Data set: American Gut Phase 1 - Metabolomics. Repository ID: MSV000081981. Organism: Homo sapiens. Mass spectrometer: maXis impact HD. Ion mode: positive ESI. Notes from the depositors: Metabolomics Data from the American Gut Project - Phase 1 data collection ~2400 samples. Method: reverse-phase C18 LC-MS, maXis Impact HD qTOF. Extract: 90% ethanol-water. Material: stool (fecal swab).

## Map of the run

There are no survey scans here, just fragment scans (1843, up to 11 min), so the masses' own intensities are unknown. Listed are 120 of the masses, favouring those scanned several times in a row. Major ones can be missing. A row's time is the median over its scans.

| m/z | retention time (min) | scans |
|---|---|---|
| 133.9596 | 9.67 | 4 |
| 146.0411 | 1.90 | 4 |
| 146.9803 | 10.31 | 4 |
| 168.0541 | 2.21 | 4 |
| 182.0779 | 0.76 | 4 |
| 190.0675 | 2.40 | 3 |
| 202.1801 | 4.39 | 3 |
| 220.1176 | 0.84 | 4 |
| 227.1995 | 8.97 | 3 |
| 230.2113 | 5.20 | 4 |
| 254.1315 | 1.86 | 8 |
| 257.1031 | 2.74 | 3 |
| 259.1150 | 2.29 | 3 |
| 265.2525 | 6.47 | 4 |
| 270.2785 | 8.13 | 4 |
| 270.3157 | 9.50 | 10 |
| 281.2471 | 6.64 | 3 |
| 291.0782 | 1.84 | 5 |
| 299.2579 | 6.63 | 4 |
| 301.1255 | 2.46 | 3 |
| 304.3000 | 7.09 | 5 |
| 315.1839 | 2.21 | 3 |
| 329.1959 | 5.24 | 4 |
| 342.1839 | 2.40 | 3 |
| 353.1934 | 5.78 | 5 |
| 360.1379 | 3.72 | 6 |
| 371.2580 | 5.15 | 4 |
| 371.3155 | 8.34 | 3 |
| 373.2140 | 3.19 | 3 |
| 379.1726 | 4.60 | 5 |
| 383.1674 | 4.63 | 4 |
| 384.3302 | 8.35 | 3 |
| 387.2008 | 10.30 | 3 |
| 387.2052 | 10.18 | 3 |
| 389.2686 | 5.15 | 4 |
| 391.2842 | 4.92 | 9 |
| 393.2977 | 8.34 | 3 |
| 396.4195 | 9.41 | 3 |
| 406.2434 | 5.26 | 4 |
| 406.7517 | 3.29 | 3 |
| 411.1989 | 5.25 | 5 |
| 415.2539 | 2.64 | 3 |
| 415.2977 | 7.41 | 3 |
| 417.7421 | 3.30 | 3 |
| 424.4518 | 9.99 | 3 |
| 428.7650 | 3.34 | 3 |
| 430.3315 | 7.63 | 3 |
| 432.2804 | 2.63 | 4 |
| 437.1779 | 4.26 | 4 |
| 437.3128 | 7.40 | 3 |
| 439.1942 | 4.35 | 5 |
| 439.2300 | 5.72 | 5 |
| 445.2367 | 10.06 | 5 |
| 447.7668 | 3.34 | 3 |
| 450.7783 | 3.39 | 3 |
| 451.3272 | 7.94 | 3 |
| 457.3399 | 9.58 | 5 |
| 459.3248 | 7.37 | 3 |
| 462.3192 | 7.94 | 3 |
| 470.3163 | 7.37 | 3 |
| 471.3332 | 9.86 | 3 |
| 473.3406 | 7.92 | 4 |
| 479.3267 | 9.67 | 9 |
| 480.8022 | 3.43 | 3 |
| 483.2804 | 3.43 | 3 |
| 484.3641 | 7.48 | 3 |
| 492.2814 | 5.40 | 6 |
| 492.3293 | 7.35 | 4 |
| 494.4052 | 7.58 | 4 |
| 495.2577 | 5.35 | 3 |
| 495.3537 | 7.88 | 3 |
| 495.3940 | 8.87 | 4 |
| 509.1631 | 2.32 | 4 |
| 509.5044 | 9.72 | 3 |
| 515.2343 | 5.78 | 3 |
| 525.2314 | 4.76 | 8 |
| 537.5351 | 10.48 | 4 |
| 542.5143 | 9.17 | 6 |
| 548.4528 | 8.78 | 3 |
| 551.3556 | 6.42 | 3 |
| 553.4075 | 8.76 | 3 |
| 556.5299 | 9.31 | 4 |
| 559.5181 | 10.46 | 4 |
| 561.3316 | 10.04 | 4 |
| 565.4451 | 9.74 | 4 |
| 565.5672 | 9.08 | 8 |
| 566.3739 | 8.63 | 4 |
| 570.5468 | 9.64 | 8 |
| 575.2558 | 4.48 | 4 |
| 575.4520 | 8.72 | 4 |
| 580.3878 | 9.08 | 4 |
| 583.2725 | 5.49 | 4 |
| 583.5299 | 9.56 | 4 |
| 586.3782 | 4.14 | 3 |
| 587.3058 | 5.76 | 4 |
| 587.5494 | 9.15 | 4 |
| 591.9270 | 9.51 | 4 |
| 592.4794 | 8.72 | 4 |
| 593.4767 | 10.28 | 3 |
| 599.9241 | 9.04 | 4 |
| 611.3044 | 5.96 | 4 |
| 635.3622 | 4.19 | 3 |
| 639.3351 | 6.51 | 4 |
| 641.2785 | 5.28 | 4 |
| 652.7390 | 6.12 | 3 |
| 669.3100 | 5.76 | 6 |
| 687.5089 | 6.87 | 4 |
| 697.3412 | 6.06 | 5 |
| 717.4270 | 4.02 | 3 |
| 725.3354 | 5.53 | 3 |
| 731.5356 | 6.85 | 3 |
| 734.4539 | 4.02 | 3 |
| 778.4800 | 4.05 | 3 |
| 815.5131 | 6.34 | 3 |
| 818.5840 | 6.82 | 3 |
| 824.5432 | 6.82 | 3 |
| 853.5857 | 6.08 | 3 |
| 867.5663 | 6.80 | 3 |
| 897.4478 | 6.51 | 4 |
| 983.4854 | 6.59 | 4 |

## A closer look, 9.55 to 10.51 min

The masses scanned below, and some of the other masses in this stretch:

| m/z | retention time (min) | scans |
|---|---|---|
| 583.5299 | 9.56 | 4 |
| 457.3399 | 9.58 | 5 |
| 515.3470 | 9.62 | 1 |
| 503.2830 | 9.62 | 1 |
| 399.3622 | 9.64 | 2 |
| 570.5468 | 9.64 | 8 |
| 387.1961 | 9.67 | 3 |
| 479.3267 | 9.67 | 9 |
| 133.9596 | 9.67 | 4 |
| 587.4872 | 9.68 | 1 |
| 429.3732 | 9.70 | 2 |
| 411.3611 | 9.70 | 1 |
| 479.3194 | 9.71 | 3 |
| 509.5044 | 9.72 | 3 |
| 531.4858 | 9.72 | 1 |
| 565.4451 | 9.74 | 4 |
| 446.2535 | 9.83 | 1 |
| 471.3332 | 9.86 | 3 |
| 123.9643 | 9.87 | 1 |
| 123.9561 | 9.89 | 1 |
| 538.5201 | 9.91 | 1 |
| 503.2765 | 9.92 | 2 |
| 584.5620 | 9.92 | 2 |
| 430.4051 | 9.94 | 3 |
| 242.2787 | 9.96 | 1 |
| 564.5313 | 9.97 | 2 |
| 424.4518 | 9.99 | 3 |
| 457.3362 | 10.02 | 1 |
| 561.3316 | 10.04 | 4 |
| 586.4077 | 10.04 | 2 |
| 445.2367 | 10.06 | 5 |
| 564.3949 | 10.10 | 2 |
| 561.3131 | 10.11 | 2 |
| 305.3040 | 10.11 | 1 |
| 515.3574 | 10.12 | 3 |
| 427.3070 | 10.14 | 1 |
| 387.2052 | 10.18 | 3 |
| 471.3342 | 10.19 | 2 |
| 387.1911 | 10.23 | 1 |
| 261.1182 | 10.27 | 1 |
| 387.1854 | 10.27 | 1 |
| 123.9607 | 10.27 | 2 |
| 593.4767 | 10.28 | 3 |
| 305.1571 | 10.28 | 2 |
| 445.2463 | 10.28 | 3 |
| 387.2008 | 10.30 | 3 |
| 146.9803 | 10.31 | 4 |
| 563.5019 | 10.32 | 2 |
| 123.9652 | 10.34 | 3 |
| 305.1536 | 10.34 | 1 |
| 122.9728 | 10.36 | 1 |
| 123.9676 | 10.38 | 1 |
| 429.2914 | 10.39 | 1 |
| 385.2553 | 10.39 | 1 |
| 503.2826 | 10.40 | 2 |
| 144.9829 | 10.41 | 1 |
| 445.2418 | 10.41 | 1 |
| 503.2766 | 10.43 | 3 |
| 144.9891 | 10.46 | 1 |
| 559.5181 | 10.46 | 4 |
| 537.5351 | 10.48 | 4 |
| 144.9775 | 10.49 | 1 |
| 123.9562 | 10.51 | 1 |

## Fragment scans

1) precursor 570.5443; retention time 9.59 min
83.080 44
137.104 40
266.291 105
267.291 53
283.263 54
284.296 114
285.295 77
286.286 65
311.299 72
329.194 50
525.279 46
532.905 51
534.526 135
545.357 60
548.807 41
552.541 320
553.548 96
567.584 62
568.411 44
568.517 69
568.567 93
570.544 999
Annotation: Composition C35H72NO4+; not identified further. This scan alone may not settle the call.

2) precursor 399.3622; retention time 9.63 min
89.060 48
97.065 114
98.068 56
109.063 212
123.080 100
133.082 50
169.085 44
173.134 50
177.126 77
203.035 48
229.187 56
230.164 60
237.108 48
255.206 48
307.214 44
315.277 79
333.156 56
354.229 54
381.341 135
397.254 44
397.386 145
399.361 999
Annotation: Composition C28H47O+; not identified further. This scan alone may not settle the call.

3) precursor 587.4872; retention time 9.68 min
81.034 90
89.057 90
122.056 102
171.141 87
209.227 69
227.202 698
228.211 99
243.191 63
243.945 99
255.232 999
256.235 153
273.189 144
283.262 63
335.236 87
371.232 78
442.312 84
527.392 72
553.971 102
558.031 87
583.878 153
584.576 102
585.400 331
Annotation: Best ion formula, uncertain: C34H67O7+. This scan alone may not settle the call.

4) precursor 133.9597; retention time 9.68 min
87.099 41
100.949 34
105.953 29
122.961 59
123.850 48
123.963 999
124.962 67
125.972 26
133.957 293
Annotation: Likely inorganic or metal-containing ion. (p = 0.80)

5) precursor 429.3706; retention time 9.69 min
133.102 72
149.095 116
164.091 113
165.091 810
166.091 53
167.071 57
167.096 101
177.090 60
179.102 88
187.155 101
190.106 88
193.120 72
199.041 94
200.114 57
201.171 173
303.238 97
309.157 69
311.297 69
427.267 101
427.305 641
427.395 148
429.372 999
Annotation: Composition C29H49O2+; not identified further. This scan alone may not settle the call.

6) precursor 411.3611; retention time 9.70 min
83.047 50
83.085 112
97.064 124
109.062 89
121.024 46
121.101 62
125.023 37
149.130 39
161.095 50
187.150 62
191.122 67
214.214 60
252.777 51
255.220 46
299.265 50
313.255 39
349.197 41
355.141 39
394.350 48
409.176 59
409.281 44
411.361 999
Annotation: Best ion formula, uncertain: C29H47O+. This scan alone may not settle the call.

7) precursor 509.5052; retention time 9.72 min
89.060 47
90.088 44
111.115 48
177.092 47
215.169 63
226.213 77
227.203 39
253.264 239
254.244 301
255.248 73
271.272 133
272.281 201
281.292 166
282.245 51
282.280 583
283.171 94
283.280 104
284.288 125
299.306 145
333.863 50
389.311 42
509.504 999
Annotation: Best ion formula, uncertain: C32H65N2O2+. This scan alone may not settle the call.

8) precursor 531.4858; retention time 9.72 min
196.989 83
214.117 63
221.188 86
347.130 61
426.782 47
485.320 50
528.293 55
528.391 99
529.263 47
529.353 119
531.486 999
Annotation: Best ion formula, uncertain: C32H64N2NaO2+. This ion alone may not settle the call.

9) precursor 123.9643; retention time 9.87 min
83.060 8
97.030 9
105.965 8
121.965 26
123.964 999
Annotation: Likely inorganic or metal-containing ion. This scan alone may not settle the call. (p = 0.77)

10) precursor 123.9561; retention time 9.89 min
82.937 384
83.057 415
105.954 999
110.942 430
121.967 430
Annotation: Likely inorganic or metal-containing ion. (p = 0.80)

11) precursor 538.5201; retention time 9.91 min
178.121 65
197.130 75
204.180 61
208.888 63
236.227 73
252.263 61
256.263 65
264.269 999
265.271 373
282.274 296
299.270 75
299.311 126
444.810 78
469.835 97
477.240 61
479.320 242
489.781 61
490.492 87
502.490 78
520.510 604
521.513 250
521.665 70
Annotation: Composition C34H68NO3+; not identified further. This scan alone may not settle the call.

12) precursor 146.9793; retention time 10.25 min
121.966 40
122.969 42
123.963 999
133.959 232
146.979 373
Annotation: Likely inorganic or metal-containing ion. (p = 0.80)

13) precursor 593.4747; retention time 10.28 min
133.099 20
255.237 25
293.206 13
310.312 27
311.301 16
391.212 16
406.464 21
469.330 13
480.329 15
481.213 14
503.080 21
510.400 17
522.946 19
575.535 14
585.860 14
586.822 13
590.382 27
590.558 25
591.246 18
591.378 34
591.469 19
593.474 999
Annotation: Best ion formula, uncertain: C36H65O6+. This scan alone may not settle the call.

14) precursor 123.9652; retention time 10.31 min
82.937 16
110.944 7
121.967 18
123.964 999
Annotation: Likely inorganic or metal-containing ion. (p = 0.80)

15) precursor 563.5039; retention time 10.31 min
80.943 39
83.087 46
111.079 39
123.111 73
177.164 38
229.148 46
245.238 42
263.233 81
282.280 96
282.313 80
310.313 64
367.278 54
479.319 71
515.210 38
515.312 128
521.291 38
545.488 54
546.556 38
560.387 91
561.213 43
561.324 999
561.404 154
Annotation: Composition C36H67O4+; not identified further. This scan alone may not settle the call. Some main peaks are unassigned, so the spectrum may be mixed.

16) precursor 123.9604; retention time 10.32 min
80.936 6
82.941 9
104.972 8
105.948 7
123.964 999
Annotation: Likely inorganic or metal-containing ion. (p = 0.65)

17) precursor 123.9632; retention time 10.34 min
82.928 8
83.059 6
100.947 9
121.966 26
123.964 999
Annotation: Likely inorganic or metal-containing ion. This scan alone may not settle the call. (p = 0.78)

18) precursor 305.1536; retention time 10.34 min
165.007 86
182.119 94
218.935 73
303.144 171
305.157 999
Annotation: Best ion formula, uncertain: C16H22ClN4+. This scan alone may not settle the call.

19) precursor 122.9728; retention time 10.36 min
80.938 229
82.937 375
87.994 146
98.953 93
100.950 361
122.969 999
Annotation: Likely inorganic or metal-containing ion. (p = 0.65)

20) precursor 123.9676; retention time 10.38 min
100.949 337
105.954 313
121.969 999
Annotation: Likely inorganic or metal-containing ion. (p = 0.80)

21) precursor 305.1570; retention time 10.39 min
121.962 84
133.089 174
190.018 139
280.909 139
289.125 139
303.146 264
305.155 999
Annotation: Best ion formula, uncertain: C12H26NaO7+.

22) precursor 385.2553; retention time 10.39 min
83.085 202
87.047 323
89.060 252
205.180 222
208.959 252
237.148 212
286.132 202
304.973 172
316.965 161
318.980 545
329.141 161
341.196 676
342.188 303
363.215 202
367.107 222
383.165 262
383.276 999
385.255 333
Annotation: Fragments with one fitting formula: 89.060 C4H9O2+, 83.085 C6H11+. Possible markers: 89.060 (polyethylene glycol unit).

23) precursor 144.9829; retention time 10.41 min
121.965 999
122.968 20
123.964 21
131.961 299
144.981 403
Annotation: Likely inorganic or metal-containing ion. (p = 0.80)

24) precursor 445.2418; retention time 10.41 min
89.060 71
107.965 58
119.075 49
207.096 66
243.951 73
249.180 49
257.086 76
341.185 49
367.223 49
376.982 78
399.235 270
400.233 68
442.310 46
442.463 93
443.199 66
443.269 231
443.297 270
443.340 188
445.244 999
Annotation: Losses from the precursor: CH2O2 to 399.235. Fragments with one fitting formula: 89.060 C4H9O2+. Possible markers: 89.060 (polyethylene glycol unit).

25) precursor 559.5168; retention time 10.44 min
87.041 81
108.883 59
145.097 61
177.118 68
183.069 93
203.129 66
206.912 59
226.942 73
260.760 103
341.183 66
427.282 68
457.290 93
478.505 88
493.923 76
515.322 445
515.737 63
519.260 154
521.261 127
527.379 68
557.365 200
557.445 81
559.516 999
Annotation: Best ion formula, uncertain: C34H68N2NaO2+. This ion alone may not settle the call.

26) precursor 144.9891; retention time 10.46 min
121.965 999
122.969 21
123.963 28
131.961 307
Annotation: Likely inorganic or metal-containing ion. (p = 0.80)

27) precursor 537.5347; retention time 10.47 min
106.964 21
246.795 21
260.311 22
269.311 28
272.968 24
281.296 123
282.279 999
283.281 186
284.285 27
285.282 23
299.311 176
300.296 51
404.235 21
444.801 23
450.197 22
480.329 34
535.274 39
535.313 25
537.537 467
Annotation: Composition C34H69N2O2+; not identified further. This scan alone may not settle the call.

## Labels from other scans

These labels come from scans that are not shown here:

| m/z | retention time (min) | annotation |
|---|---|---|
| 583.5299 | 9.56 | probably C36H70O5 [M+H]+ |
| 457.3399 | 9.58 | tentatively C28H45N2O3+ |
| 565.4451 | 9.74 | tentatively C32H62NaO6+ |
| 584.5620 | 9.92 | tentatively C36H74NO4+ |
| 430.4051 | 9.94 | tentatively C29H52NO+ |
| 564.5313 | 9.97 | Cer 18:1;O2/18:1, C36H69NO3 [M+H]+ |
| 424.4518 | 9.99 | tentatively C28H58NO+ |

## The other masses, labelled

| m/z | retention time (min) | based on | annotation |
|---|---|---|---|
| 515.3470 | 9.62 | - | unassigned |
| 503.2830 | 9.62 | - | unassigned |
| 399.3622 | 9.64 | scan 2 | probably C28H47O+ |
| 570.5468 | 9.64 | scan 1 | probably C35H72NO4+ |
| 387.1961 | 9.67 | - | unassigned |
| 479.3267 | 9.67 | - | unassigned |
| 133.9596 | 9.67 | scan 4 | probably an inorganic or metal-containing ion |
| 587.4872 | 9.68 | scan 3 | tentatively C34H67O7+ |
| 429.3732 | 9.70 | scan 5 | probably C29H49O2+ |
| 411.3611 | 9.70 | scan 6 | tentatively C29H47O+ |
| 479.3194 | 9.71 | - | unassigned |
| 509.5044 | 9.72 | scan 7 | tentatively C32H65N2O2+ |
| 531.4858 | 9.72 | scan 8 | tentatively C32H64N2NaO2+ |
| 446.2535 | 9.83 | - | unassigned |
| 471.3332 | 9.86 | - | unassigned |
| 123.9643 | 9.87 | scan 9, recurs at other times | probably an inorganic or metal-containing ion (perhaps background, or a peak's tail) |
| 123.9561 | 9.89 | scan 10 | probably an inorganic or metal-containing ion |
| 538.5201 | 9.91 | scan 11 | probably C34H68NO3+ |
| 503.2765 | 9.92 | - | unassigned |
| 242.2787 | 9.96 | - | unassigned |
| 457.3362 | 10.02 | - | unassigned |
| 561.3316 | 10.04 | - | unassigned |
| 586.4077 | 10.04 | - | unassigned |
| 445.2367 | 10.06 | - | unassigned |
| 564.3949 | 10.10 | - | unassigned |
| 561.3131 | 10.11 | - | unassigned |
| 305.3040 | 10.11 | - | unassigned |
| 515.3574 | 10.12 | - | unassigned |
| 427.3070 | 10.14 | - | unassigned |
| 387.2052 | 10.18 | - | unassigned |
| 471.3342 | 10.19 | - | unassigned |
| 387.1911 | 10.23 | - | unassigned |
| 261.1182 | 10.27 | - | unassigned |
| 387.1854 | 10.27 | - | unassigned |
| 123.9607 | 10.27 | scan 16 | probably an inorganic or metal-containing ion |
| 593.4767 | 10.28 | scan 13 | tentatively C36H65O6+ |
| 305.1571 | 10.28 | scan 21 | tentatively C12H26NaO7+ |
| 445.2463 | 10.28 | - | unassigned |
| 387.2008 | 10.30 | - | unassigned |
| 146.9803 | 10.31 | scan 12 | probably an inorganic or metal-containing ion |
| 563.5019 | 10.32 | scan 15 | probably C36H67O4+ (the spectrum may be mixed) |
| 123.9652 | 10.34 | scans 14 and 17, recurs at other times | probably an inorganic or metal-containing ion (perhaps background, or a peak's tail) |
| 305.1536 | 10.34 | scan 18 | tentatively C16H22ClN4+ |
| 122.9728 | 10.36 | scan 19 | probably an inorganic or metal-containing ion |
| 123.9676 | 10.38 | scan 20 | probably an inorganic or metal-containing ion |
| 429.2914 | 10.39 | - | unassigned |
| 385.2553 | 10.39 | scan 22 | unassigned |
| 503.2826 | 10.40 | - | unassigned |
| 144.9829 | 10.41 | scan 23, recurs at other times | probably an inorganic or metal-containing ion (perhaps background, or a peak's tail) |
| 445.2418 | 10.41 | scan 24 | unassigned |
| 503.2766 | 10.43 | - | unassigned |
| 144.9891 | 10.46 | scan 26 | probably an inorganic or metal-containing ion |
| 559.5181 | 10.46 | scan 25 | tentatively C34H68N2NaO2+ |
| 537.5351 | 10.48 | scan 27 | probably C34H69N2O2+ |
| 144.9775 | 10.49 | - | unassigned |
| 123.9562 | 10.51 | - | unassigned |